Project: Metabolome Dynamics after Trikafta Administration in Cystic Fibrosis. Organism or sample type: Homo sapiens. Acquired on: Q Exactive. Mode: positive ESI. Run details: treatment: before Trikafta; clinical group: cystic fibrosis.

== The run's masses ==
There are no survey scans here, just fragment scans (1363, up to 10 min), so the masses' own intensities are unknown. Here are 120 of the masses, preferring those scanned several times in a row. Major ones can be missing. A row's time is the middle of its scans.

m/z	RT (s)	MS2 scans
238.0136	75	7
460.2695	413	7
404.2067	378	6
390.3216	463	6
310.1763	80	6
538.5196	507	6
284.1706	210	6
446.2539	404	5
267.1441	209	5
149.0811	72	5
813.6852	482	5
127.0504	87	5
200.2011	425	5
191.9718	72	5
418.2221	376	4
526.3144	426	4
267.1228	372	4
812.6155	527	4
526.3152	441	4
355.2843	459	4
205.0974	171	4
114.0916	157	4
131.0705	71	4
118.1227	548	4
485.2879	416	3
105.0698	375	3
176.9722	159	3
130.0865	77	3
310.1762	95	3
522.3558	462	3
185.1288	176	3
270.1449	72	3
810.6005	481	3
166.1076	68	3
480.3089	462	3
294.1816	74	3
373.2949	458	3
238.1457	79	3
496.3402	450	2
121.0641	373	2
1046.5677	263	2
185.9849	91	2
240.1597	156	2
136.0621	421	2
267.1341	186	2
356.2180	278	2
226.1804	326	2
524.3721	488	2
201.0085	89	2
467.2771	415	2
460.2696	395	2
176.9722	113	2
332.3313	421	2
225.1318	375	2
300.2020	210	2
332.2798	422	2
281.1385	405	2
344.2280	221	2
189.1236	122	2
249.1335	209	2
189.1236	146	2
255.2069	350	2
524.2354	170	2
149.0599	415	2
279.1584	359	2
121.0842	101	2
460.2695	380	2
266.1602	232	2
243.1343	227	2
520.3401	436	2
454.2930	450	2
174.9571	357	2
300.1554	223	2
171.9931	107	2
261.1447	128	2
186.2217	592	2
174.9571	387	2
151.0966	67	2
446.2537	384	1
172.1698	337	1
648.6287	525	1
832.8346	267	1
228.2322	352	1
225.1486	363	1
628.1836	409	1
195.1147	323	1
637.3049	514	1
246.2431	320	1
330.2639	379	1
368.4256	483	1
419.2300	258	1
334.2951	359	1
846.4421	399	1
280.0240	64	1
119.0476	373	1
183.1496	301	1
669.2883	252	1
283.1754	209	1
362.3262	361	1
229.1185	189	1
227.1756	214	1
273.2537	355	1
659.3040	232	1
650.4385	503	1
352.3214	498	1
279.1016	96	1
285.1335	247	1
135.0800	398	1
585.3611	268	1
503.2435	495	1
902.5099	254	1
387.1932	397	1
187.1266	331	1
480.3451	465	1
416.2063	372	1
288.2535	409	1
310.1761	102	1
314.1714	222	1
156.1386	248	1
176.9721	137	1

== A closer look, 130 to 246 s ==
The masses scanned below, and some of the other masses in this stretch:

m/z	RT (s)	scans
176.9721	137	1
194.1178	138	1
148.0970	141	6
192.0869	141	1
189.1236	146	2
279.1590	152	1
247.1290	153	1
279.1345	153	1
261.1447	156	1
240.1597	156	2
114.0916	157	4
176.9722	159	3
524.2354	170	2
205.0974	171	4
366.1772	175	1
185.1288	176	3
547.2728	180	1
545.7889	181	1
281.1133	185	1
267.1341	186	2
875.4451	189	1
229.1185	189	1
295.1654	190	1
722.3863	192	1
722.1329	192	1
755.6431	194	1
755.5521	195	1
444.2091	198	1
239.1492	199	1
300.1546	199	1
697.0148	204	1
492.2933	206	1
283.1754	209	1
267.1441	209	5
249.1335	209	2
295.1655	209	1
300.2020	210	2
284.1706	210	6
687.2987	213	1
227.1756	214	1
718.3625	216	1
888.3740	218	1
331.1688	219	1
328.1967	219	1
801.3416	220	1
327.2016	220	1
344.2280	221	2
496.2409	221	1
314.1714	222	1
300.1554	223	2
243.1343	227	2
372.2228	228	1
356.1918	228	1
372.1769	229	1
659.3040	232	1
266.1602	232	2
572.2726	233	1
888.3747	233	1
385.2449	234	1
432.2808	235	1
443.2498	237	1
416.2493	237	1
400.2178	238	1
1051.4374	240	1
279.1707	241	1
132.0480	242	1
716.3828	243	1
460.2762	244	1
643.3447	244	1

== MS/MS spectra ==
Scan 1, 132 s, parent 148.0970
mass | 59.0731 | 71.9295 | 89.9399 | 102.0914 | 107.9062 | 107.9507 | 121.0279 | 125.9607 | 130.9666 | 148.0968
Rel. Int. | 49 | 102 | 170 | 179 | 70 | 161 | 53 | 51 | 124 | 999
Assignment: The ion is C6H14NO3+. A better scan would help confirm this.

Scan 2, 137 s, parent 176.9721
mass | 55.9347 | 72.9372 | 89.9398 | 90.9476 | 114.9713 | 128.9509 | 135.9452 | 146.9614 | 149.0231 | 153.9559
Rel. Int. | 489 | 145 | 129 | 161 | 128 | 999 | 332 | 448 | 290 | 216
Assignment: Likely inorganic or metal-containing ion. (p = 0.80)

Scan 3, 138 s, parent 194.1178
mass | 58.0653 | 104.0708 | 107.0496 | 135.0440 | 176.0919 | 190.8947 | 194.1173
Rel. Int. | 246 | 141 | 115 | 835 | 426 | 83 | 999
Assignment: [M]+ of C11H16NO2; best candidate, uncertain: (4-carboxyphenyl)methyl-trimethylazanium, C[N+](C)(C)Cc1ccc(C(=O)O)cc1. (p = 0.54).
Assigned peaks:
- 194.1173 = C11H16NO2+ precursor
- 135.0440 = C8H7O2+ (loss of C3H9N)
- 107.0496 = C7H7O+ (loss of C4H9NO)
- 104.0708 = C4H10NO2+ (loss of C7H6)
- 58.0653 = C3H8N+ (loss of C8H8O2)
Ranked candidates for C11H16NO2 [M]+:
- (4-carboxyphenyl)methyl-trimethylazanium, C[N+](C)(C)Cc1ccc(C(=O)O)cc1, p=0.54
- (3-carboxyphenyl)methyl-trimethylazanium, C[N+](C)(C)Cc1cccc(C(=O)O)c1, p=0.06
- not listed, p=0.40

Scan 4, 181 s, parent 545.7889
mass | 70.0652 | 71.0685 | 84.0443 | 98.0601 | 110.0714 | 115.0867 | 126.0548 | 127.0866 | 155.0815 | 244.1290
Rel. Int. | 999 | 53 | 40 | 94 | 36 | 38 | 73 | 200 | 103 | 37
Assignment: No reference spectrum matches. Formula: undetermined. Small ions: 155.0815 C7H11N2O2+, 127.0866 C6H11N2O+, 126.0548 C6H8NO2+, 98.0601 C5H8NO+, 70.0652 C4H8N+. Often a marker: 70.0652 (proline immonium); isomers are possible.

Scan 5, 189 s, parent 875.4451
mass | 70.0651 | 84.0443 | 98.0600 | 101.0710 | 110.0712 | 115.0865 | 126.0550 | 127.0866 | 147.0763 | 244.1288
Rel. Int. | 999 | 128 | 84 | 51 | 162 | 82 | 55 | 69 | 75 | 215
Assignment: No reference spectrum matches. Formula: undetermined. Small ions: 147.0763 C5H11N2O3+, 127.0866 C6H11N2O+, 126.0550 C6H8NO2+, 115.0865 C5H11N2O+, 110.0712 C5H8N3+, 101.0710 C4H9N2O+, 98.0600 C5H8NO+, 84.0443 C4H6NO+, 70.0651 C4H8N+. Often a marker: 110.0712 (histidine immonium), 70.0651 (proline immonium); isomers are possible.

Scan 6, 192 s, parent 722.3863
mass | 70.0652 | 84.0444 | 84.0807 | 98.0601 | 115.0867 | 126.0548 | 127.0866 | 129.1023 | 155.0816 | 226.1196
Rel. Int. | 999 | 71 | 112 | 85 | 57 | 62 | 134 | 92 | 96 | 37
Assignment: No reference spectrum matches. Formula: undetermined. Small ions: 155.0816 C7H11N2O2+, 129.1023 C6H13N2O+, 127.0866 C6H11N2O+, 126.0548 C6H8NO2+, 115.0867 C5H11N2O+, 98.0601 C5H8NO+, 84.0807 C5H10N+, 84.0444 C4H6NO+, 70.0652 C4H8N+. Often a marker: 70.0652 (proline immonium); isomers are possible.

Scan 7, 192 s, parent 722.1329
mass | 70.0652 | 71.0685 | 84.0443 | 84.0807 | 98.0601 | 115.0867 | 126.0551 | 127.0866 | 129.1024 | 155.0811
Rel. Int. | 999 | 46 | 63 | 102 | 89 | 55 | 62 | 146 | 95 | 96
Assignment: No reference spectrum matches. Formula: undetermined. Small ions: 155.0811 C7H11N2O2+, 129.1024 C6H13N2O+, 127.0866 C6H11N2O+, 126.0551 C6H8NO2+, 115.0867 C5H11N2O+, 98.0601 C5H8NO+, 84.0807 C5H10N+, 84.0443 C4H6NO+, 70.0652 C4H8N+. Often a marker: 70.0652 (proline immonium); isomers are possible.

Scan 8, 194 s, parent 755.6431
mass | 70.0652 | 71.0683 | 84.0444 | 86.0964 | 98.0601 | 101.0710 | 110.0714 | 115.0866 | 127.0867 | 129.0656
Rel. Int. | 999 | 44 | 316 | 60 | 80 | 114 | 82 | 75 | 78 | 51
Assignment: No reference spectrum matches. Formula: undetermined. Small ions: 129.0656 C5H9N2O2+, 127.0867 C6H11N2O+, 115.0866 C5H11N2O+, 110.0714 C5H8N3+, 101.0710 C4H9N2O+, 98.0601 C5H8NO+, 86.0964 C5H12N+, 84.0444 C4H6NO+, 70.0652 C4H8N+. Often a marker: 84.0444 (glutamate or glutamine fragment), 70.0652 (proline immonium); isomers are possible.

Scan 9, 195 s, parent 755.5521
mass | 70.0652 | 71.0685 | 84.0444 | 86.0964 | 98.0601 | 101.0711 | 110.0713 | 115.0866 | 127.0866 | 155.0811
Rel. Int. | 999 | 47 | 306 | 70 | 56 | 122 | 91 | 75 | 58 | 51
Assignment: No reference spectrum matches. Tentative formulas, best first: C40H75N4O9+, score 0.27. Small ions: 127.0866 C6H11N2O+, 115.0866 C5H11N2O+, 110.0713 C5H8N3+, 101.0711 C4H9N2O+, 98.0601 C5H8NO+, 86.0964 C5H12N+, 84.0444 C4H6NO+, 70.0652 C4H8N+. Often a marker: 84.0444 (glutamate or glutamine fragment), 70.0652 (proline immonium); isomers are possible.

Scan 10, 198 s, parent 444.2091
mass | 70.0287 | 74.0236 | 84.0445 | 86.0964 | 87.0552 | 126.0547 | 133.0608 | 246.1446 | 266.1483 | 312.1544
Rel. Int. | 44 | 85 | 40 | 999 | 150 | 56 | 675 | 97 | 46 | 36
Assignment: Likely formula C18H29N5O8 ([M+H]+, ion C18H30N5O8+). (p = 0.85).
Assigned peaks:
- 246.1446 = C10H20N3O4+ (loss of C8H10N2O4)
- 133.0608 = C4H9N2O3+
- 126.0547 = C6H8NO2+
- 87.0552 = C3H7N2O+
- 86.0964 = C5H12N+
- 84.0445 = C4H6NO+
- 74.0236 = C2H4NO2+
- 70.0287 = C3H4NO+
Ranked candidates for C18H29N5O8 [M+H]+:
- CC(C)CC(NC(=O)C(CO)NC(=O)C1CCC(=O)N1)C(=O)NC(CC(N)=O)C(=O)O (in silico), p=0.16
- not listed, p=0.84

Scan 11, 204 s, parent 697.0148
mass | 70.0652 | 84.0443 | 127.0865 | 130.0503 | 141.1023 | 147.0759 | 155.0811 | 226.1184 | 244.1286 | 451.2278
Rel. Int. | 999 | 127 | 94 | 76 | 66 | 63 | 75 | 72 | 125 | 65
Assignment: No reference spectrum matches. Formula: undetermined. Small ions: 155.0811 C7H11N2O2+, 147.0759 C5H11N2O3+, 141.1023 C7H13N2O+, 130.0503 C5H8NO3+, 127.0865 C6H11N2O+, 84.0443 C4H6NO+, 70.0652 C4H8N+. Often a marker: 70.0652 (proline immonium); isomers are possible.

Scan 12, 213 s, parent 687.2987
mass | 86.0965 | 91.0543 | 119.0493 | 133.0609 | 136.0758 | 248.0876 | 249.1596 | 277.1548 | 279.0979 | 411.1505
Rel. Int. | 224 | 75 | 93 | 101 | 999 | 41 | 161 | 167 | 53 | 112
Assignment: Likely formula C32H42N6O11 ([M+H]+, ion C32H43N6O11+). (p = 0.98).
Assigned peaks:
- 411.1505 = C17H23N4O8+
- 277.1548 = C15H21N2O3+
- 249.1596 = C14H21N2O2+
- 248.0876 = C8H14N3O6+
- 136.0758 = C8H10NO+
- 133.0609 = C4H9N2O3+
- 119.0493 = C8H7O+
- 91.0543 = C7H7+
- 86.0965 = C5H12N+

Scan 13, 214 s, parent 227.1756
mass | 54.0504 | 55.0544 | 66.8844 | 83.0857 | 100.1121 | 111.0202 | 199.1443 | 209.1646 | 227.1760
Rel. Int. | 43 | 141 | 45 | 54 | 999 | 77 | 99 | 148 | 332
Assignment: The ion is C12H23N2O2+. (p = 1.00).
Assigned peaks:
- 227.1760 = C12H23N2O2+ precursor
- 209.1646 = C12H21N2O+ (loss of H2O)
- 199.1443 = C10H19N2O2+ (loss of C2H4)
- 100.1121 = C6H14N+ (loss of C6H9NO2)
- 83.0857 = C6H11+ (loss of C6H12N2O2)
- 55.0544 = C4H7+ (loss of C8H16N2O2)

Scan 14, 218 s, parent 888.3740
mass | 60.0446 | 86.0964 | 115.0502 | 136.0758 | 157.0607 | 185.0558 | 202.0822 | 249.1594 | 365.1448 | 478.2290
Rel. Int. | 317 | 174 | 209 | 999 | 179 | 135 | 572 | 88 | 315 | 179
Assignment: Likely formula C39H53N9O15 ([M+H]+, ion C39H54N9O15+). (p = 0.91). Likely class: Peptidomimetics.
Assigned peaks:
- 249.1594 = C14H21N2O2+
- 202.0822 = C7H12N3O4+
- 185.0558 = C7H9N2O4+
- 157.0607 = C6H9N2O3+
- 136.0758 = C8H10NO+
- 115.0502 = C4H7N2O2+
- 86.0964 = C5H12N+
- 60.0446 = C2H6NO+

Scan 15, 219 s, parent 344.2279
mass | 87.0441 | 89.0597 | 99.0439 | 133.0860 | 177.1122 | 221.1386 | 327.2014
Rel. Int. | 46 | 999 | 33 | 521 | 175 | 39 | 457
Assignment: Best structure, with high confidence: heptaethylene glycol, OCCOCCOCCOCCOCCOCCOCCO (C14H30O8, [M+NH4]+). (p = 0.96). Likely class: Organooxygen compounds.
Assigned peaks:
- 327.2014 = C14H31O8+ (loss of NH3)
- 177.1122 = C8H17O4+
- 133.0860 = C6H13O3+
- 89.0597 = C4H9O2+
- 87.0441 = C4H7O2+
Ranked candidates for C14H30O8 [M+NH4]+:
- heptaethylene glycol, OCCOCCOCCOCCOCCOCCOCCO, p=0.96
- not listed, p=0.04

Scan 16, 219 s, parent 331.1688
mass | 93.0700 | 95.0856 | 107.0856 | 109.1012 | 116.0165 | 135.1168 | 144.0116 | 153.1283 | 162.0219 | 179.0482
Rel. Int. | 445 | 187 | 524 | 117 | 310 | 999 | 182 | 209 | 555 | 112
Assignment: The ion is C15H27N2O4S+. (p = 0.95). Likely class: Carboxylic acids and derivatives.
Assigned peaks:
- 179.0482 = C5H11N2O3S+ (loss of C10H16O)
- 162.0219 = C5H8NO3S+ (loss of C10H19NO)
- 153.1283 = C10H17O+ (loss of C5H10N2O3S)
- 144.0116 = C5H6NO2S+ (loss of C10H21NO2)
- 135.1168 = C10H15+ (loss of C5H12N2O4S)
- 116.0165 = C4H6NOS+
- 109.1012 = C8H13+
- 107.0856 = C8H11+
- 95.0856 = C7H11+
- 93.0700 = C7H9+

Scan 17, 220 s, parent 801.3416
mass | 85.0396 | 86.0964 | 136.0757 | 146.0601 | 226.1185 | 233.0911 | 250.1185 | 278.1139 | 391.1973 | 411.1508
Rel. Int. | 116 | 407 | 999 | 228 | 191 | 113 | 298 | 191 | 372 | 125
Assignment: Likely formula C36H48N8O13 ([M+H]+, ion C36H49N8O13+). (p = 0.98).
Assigned peaks:
- 250.1185 = C12H16N3O3+
- 233.0911 = C10H11N5O2+•
- 226.1185 = C10H16N3O3+
- 146.0601 = C9H8NO+
- 136.0757 = C8H10NO+
- 86.0964 = C5H12N+
- 85.0396 = C3H5N2O+

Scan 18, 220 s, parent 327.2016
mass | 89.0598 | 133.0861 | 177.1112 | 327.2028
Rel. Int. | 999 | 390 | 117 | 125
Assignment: Appears at about the same time as scan 15, and together they fit one molecule, C14H30O8, as [M+NH4]+ there and [M+H]+ here. Best structure, with high confidence: heptaethylene glycol, OCCOCCOCCOCCOCCOCCOCCO (C14H30O8, [M+H]+). (p = 0.97). Likely class: Organooxygen compounds.
Assigned peaks:
- 327.2028 = C14H31O8+ precursor
- 177.1112 = C8H17O4+ (loss of C6H14O4)
- 133.0861 = C6H13O3+ (loss of C8H18O5)
- 89.0598 = C4H9O2+
Ranked candidates for C14H30O8 [M+H]+:
- heptaethylene glycol, OCCOCCOCCOCCOCCOCCOCCO, p=0.97
- not listed, p=0.03

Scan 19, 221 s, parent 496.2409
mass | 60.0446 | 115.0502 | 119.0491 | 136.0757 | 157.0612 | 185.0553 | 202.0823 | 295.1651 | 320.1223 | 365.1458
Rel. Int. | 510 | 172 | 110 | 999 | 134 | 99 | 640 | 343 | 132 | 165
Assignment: Likely formula C22H33N5O8 ([M+H]+, ion C22H34N5O8+). (p = 1.00). Likely class: Polypeptides.
Assigned peaks:
- 365.1458 = C16H21N4O6+ (loss of C6H13NO2)
- 320.1223 = C12H20N2O8+•
- 295.1651 = C15H23N2O4+
- 202.0823 = C7H12N3O4+
- 185.0553 = C7H9N2O4+
- 157.0612 = C6H9N2O3+
- 136.0757 = C8H10NO+
- 119.0491 = C8H7O+
- 115.0502 = C4H7N2O2+
- 60.0446 = C2H6NO+
Ranked candidates for C22H33N5O8 [M+H]+:
- CC(C)CC(NC(=O)C(Cc1ccc(O)cc1)NC(=O)C(CC(N)=O)NC(=O)C(N)CO)C(=O)O (in silico), p=0.09
- CCC(C)C(NC(=O)C(Cc1ccc(O)cc1)NC(=O)C(CC(N)=O)NC(=O)C(N)CO)C(=O)O (in silico), p=0.06
- not listed, p=0.85

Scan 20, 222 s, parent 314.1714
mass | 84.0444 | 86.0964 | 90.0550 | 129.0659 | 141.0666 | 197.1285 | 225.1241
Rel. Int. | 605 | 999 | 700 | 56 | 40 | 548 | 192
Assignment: The ion is C14H24N3O5+. (p = 1.00).
Assigned peaks:
- 225.1241 = C11H17N2O3+ (loss of C3H7NO2)
- 197.1285 = C10H17N2O2+ (loss of C4H7NO3)
- 141.0666 = C6H9N2O2+ (loss of C8H15NO3)
- 129.0659 = C5H9N2O2+ (loss of C9H15NO3)
- 90.0550 = C3H8NO2+
- 86.0964 = C5H12N+
- 84.0444 = C4H6NO+

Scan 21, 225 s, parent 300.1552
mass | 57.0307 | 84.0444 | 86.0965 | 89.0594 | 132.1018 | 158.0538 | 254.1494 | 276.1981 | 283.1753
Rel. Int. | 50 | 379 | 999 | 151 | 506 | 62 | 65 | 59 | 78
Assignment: Likely formula C13H21N3O5 ([M+H]+, ion C13H22N3O5+). (p = 0.84).
Assigned peaks:
- 254.1494 = C12H20N3O3+ (loss of CH2O2)
- 132.1018 = C6H14NO2+ (loss of C7H8N2O3)
- 89.0594 = C4H9O2+
- 86.0965 = C5H12N+
- 84.0444 = C4H6NO+
Ranked candidates for C13H21N3O5 [M+H]+:
- CC(C)CC(NC(=O)CNC(=O)C1CCC(=O)N1)C(=O)O (in silico), p=0.15
- not listed, p=0.85

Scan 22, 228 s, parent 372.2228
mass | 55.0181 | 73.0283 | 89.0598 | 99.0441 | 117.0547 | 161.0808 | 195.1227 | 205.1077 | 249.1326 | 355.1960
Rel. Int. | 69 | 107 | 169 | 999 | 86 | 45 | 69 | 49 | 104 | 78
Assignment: Likely formula C15H30O9 ([M+NH4]+, ion C15H34NO9+). (p = 0.99). Likely class: Carboxylic acids and derivatives.
Assigned peaks:
- 355.1960 = C15H31O9+ (loss of NH3)
- 195.1227 = C8H19O5+ (loss of C7H15NO4)
- 161.0808 = C7H13O4+
- 117.0547 = C5H9O3+
- 99.0441 = C5H7O2+
- 89.0598 = C4H9O2+
- 73.0283 = C3H5O2+
- 55.0181 = C3H3O+
Ranked candidates for C15H30O9 [M+NH4]+:
- O=C(O)CCOCCOCCOCCOCCOCCOCCO, p=0.21
- O=C(CCOCCOCCO)OCCOCCOCCOCCO (in silico), p=0.05
- O=C(CCOCCOCCOCCO)OCCOCCOCCO (in silico), p=0.03
- O=C(CCOCCOCCOCCOCCO)OCCOCCO (in silico), p=0.03
- not listed, p=0.68

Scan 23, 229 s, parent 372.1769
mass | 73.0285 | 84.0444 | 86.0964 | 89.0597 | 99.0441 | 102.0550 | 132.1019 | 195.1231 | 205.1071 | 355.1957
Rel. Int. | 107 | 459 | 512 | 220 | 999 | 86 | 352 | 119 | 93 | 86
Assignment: The ion is C16H26N3O7+. (p = 0.99).
Assigned peaks:
- 205.1071 = C9H17O5+ (loss of C7H9N3O2)
- 195.1231 = C8H19O5+ (loss of C8H7N3O2)
- 132.1019 = C6H14NO2+
- 102.0550 = C4H8NO2+
- 99.0441 = C5H7O2+
- 89.0597 = C4H9O2+
- 86.0964 = C5H12N+
- 84.0444 = C4H6NO+
- 73.0285 = C3H5O2+
Ranked candidates for C16H27N3O8 [M+H-H2O]+:
- Glu-Glu-Ile, CCC(C)C(NC(=O)C(CCC(=O)O)NC(=O)C(N)CCC(=O)O)C(=O)O, p=0.11
- Glu-Glu-Leu, CC(C)CC(NC(=O)C(CCC(=O)O)NC(=O)C(N)CCC(=O)O)C(=O)O, p=0.05
- not listed, p=0.84

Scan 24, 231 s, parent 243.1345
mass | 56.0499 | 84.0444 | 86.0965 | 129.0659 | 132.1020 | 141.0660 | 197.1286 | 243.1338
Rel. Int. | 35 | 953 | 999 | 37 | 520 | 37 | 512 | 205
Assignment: Likely formula C11H18N2O4 ([M+H]+, ion C11H19N2O4+). (p = 0.83). Likely class: Carboxylic acids and derivatives.
Assigned peaks:
- 243.1338 = C11H19N2O4+ precursor
- 197.1286 = C10H17N2O2+ (loss of CH2O2)
- 132.1020 = C6H14NO2+ (loss of C5H5NO2)
- 86.0965 = C5H12N+ (loss of C6H7NO4)
- 84.0444 = C4H6NO+ (loss of C7H13NO3)
Ranked candidates for C11H18N2O4 [M+H]+:
- 3-(5-butan-2-yl-3,6-dioxopiperazin-2-yl)propanoic acid, CCC(C)C1NC(=O)C(CCC(=O)O)NC1=O, p=0.04
- PyroglutamylIsoleucine, CCC(C)C(NC(=O)C1CCC(=O)N1)C(=O)O, p=0.04
- Pyroglutamylleucine, CC(C)CC(NC(=O)C1CCC(=O)N1)C(=O)O, p=0.04
- not listed, p=0.88

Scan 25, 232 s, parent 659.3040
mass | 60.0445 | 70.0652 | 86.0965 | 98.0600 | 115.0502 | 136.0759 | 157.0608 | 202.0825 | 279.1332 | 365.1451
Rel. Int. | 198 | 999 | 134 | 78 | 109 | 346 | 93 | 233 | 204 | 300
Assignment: Likely formula C31H42N6O10 ([M+H]+, ion C31H43N6O10+). (p = 0.96). Likely class: Polypeptides.
Assigned peaks:
- 279.1332 = C14H19N2O4+
- 202.0825 = C7H12N3O4+
- 157.0608 = C6H9N2O3+
- 136.0759 = C8H10NO+
- 115.0502 = C4H7N2O2+
- 98.0600 = C5H8NO+
- 86.0965 = C5H12N+
- 70.0652 = C4H8N+
- 60.0445 = C2H6NO+

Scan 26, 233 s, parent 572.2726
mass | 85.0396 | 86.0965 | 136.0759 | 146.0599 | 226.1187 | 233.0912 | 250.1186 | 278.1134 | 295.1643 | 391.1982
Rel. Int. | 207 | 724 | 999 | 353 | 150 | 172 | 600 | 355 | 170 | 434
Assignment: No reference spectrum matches. Formula: undetermined. Small ions: 136.0759 C8H10NO+, 86.0965 C5H12N+, 85.0396 C3H5N2O+. Often a marker: 136.0759 (tyrosine immonium), 86.0965 (leucine or isoleucine immonium); isomers are possible.

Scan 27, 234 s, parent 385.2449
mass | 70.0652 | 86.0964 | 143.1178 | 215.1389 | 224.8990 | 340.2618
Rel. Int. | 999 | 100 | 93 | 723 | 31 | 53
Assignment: Likely formula C18H32N4O5 ([M+H]+, ion C18H33N4O5+). (p = 0.99). Likely class: Polypeptides.
Assigned peaks:
- 215.1389 = C10H19N2O3+ (loss of C8H14N2O2)
- 143.1178 = C7H15N2O+
- 86.0964 = C5H12N+
- 70.0652 = C4H8N+
Ranked candidates for C18H32N4O5 [M+H]+:
- CCC(C)C(NC(=O)CN)C(=O)N1CCCC1C(=O)NC(C(=O)O)C(C)C (in silico), p=0.13
- CC(C)CC(NC(=O)CN)C(=O)N1CCCC1C(=O)NC(C(=O)O)C(C)C (in silico), p=0.05
- not listed, p=0.82

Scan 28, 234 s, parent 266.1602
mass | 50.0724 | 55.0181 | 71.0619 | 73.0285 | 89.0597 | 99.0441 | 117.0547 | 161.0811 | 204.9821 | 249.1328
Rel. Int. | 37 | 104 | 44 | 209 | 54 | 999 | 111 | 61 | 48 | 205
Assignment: The ion is C11H24NO6+. (p = 0.99).
Assigned peaks:
- 249.1328 = C11H21O6+ (loss of NH3)
- 161.0811 = C7H13O4+ (loss of C4H11NO2)
- 117.0547 = C5H9O3+ (loss of C6H15NO3)
- 99.0441 = C5H7O2+
- 89.0597 = C4H9O2+ (loss of C7H15NO4)
- 73.0285 = C3H5O2+ (loss of C8H19NO4)
- 55.0181 = C3H3O+

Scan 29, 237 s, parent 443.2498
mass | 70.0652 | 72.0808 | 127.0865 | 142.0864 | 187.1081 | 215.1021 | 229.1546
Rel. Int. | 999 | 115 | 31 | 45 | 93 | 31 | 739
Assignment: Likely formula C20H34N4O7 ([M+H]+, ion C20H35N4O7+). (p = 0.99).
Assigned peaks:
- 229.1546 = C11H21N2O3+
- 187.1081 = C8H15N2O3+
- 142.0864 = C7H12NO2+
- 72.0808 = C4H10N+
- 70.0652 = C4H8N+
Ranked candidates for C20H34N4O7 [M+H]+:
- CC(C)CC(NC(=O)C1CCCN1C(=O)C(NC(=O)C(N)CC(=O)O)C(C)C)C(=O)O (in silico), p=0.07
- CCC(C)C(NC(=O)C1CCCN1C(=O)C(NC(=O)C(N)CC(=O)O)C(C)C)C(=O)O (in silico), p=0.04
- not listed, p=0.89

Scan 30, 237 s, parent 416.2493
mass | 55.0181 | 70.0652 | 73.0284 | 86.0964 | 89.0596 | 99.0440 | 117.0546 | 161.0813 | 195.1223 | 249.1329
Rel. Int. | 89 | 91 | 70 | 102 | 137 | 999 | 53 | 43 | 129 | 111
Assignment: Likely formula C17H34O10 ([M+NH4]+, ion C17H38NO10+). (p = 0.88).
Assigned peaks:
- 195.1223 = C8H19O5+
- 161.0813 = C7H13O4+
- 117.0546 = C5H9O3+
- 99.0440 = C5H7O2+
- 89.0596 = C4H9O2+
- 73.0284 = C3H5O2+
- 55.0181 = C3H3O+
Ranked candidates for C17H34O10 [M+NH4]+:
- O=C(O)CCOCCOCCOCCOCCOCCOCCOCCO, p=0.26
- O=C(CCOCCOCCOCCOCCOCCOCCO)OCCO (in silico), p=0.05
- O=C(CCOCCOCCOCCOCCO)OCCOCCOCCO (in silico), p=0.03
- not listed, p=0.66

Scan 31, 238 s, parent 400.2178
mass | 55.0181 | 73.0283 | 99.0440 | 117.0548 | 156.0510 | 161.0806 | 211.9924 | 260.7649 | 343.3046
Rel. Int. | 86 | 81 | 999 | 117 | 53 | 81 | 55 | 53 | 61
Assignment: Likely formula C16H30O10 ([M+NH4]+, ion C16H34NO10+). A better scan would help confirm this. (p = 0.90).
Assigned peaks:
- 161.0806 = C7H13O4+
- 156.0510 = C3H10NO6+
- 117.0548 = C5H9O3+
- 99.0440 = C5H7O2+
- 73.0283 = C3H5O2+
- 55.0181 = C3H3O+
Ranked candidates for C16H30O10 [M+NH4]+:
- O=C(O)CCOCCOCCOCCOCCOCCOCCC(=O)O, p=0.39
- bis[2-[2-(2-hydroxyethoxy)ethoxy]ethyl] butanedioate, O=C(CCC(=O)OCCOCCOCCO)OCCOCCOCCO, p=0.11
- COC(=O)COCCOCCOCCOCCOCCOCC(=O)OC, p=0.04
- not listed, p=0.46

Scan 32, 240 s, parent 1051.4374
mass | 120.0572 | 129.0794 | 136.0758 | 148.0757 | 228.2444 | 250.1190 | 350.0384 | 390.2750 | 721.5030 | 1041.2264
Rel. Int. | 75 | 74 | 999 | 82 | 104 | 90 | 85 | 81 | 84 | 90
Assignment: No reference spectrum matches. Formula: undetermined. Small ions: 136.0758 C8H10NO+. Often a marker: 136.0758 (tyrosine immonium); isomers are possible.

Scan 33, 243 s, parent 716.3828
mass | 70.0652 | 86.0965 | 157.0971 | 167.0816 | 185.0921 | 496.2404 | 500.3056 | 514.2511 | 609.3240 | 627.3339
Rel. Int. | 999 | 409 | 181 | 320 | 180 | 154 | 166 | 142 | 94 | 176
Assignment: Likely formula C31H53N7O12 ([M+H]+, ion C31H54N7O12+). (p = 0.96). Likely class: Polypeptides.
Assigned peaks:
- 627.3339 = C28H47N6O10+ (loss of C3H7NO2)
- 609.3240 = C28H45N6O9+ (loss of C3H9NO3)
- 514.2511 = C22H36N5O9+
- 185.0921 = C8H13N2O3+
- 167.0816 = C8H11N2O2+
- 157.0971 = C7H13N2O2+
- 86.0965 = C5H12N+
- 70.0652 = C4H8N+

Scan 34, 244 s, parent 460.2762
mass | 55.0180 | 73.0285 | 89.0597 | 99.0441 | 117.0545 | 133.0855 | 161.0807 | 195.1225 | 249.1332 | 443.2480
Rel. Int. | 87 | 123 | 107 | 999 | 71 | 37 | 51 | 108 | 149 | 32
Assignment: Likely formula C19H38O11 ([M+NH4]+, ion C19H42NO11+). (p = 0.98).
Assigned peaks:
- 249.1332 = C11H21O6+
- 195.1225 = C8H19O5+
- 161.0807 = C7H13O4+
- 117.0545 = C5H9O3+
- 99.0441 = C5H7O2+
- 89.0597 = C4H9O2+
- 73.0285 = C3H5O2+
- 55.0180 = C3H3O+
Ranked candidates for C19H38O11 [M+NH4]+:
- O=C(O)CCOCCOCCOCCOCCOCCOCCOCCOCCO, p=0.20
- O=C(CCOCCOCCOCCOCCO)OCCOCCOCCOCCO (in silico), p=0.15
- not listed, p=0.65

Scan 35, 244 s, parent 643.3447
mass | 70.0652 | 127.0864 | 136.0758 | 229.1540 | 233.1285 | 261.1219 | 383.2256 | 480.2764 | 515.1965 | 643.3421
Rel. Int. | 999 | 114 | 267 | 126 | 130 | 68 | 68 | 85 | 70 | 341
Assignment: Likely formula C32H46N6O8 ([M+H]+, ion C32H47N6O8+). (p = 0.97). Likely class: Polypeptides.
Assigned peaks:
- 643.3421 = C32H47N6O8+ precursor
- 480.2764 = C30H34N5O+
- 383.2256 = C13H31N6O7+
- 233.1285 = C13H17N2O2+
- 229.1540 = C11H21N2O3+
- 136.0758 = C8H10NO+
- 127.0864 = C6H11N2O+
- 70.0652 = C4H8N+
Ranked candidates for C32H46N6O8 [M+H]+:
- CCC(C)C(NC(=O)C1CCCN1C(=O)CNC(=O)C1CCCN1C(=O)C1CCCN1C(=O)C(N)Cc1ccc(O)cc1)C(=O)O (in silico), p=0.09
- CC(C)CC(NC(=O)C1CCCN1C(=O)CNC(=O)C1CCCN1C(=O)C1CCCN1C(=O)C(N)Cc1ccc(O)cc1)C(=O)O (in silico), p=0.07
- not listed, p=0.84

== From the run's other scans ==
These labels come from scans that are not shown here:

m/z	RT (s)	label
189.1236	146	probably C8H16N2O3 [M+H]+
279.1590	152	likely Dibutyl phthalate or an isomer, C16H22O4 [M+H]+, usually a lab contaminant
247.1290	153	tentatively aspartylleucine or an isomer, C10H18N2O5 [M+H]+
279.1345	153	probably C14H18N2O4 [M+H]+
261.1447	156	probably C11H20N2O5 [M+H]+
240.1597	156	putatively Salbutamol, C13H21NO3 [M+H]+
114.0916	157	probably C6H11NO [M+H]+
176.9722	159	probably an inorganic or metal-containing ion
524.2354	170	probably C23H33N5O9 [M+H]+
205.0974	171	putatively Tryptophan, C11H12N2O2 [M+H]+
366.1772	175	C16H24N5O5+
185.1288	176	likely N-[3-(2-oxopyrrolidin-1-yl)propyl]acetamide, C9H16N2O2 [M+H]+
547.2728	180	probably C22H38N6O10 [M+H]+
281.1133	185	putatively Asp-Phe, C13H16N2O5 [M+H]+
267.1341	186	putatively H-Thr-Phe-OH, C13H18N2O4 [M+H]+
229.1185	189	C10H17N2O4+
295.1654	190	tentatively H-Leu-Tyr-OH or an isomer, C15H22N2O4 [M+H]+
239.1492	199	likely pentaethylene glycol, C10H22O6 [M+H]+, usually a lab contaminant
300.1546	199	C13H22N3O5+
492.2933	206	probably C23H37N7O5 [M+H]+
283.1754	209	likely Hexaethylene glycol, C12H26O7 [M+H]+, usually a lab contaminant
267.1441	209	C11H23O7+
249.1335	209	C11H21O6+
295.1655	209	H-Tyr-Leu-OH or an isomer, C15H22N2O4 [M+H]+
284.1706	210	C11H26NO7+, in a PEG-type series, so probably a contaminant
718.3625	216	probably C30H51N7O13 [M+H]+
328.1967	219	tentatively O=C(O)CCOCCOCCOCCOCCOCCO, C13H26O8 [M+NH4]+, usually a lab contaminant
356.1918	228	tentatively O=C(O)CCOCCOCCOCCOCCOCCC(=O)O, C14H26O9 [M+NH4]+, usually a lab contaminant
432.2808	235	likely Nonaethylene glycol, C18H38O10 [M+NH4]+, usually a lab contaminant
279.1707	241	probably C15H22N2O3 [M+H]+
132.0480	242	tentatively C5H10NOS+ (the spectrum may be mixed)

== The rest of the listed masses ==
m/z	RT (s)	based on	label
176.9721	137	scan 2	probably an inorganic or metal-containing ion
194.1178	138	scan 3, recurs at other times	tentatively (4-carboxyphenyl)methyl-trimethylazanium, C11H16NO2 [M]+, usually a lab contaminant (perhaps background, or a peak's tail)
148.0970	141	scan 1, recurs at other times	probably C6H14NO3+ (perhaps background, or a peak's tail)
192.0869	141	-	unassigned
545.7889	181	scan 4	unassigned
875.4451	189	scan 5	unassigned
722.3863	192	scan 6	unassigned
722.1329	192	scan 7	unassigned
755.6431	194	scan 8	unassigned
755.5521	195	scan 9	unassigned
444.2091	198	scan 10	probably C18H29N5O8 [M+H]+
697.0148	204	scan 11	unassigned
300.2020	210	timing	probably [M+NH4]+ of the molecule that gives 283.1754 (likely Hexaethylene glycol), usually a lab contaminant
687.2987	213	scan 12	probably C32H42N6O11 [M+H]+
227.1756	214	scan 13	C12H23N2O2+
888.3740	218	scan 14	probably C39H53N9O15 [M+H]+
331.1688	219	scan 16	C15H27N2O4S+
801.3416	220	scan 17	probably C36H48N8O13 [M+H]+
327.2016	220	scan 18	heptaethylene glycol, C14H30O8 [M+H]+, usually a lab contaminant
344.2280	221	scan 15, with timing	probably [M+NH4]+ of the molecule that gives 327.2016 (heptaethylene glycol), usually a lab contaminant
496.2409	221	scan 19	probably C22H33N5O8 [M+H]+
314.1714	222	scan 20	C14H24N3O5+
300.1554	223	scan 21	probably C13H21N3O5 [M+H]+
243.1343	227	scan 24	probably C11H18N2O4 [M+H]+
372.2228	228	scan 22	probably C15H30O9 [M+NH4]+, in a PEG-type series, so probably a contaminant
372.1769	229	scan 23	C16H26N3O7+
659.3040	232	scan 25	probably C31H42N6O10 [M+H]+
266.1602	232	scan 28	C11H24NO6+
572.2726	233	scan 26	unassigned
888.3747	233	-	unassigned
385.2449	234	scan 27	probably C18H32N4O5 [M+H]+
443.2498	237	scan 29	probably C20H34N4O7 [M+H]+
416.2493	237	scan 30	probably C17H34O10 [M+NH4]+, in a PEG-type series, so probably a contaminant
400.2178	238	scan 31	probably C16H30O10 [M+NH4]+
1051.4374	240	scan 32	unassigned
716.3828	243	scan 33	probably C31H53N7O12 [M+H]+
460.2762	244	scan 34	probably C19H38O11 [M+NH4]+, in a PEG-type series, so probably a contaminant
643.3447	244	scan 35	probably C32H46N6O8 [M+H]+

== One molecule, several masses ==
- At 209 s, 2 masses probably come from one molecule, likely Hexaethylene glycol (C12H26O7), usually a lab contaminant: 283.1754 [M+H]+ and 300.2020 [M+NH4]+.
- At 220 s, 2 masses probably come from one molecule, heptaethylene glycol (C14H30O8), usually a lab contaminant: 327.2016 [M+H]+ and 344.2280 [M+NH4]+.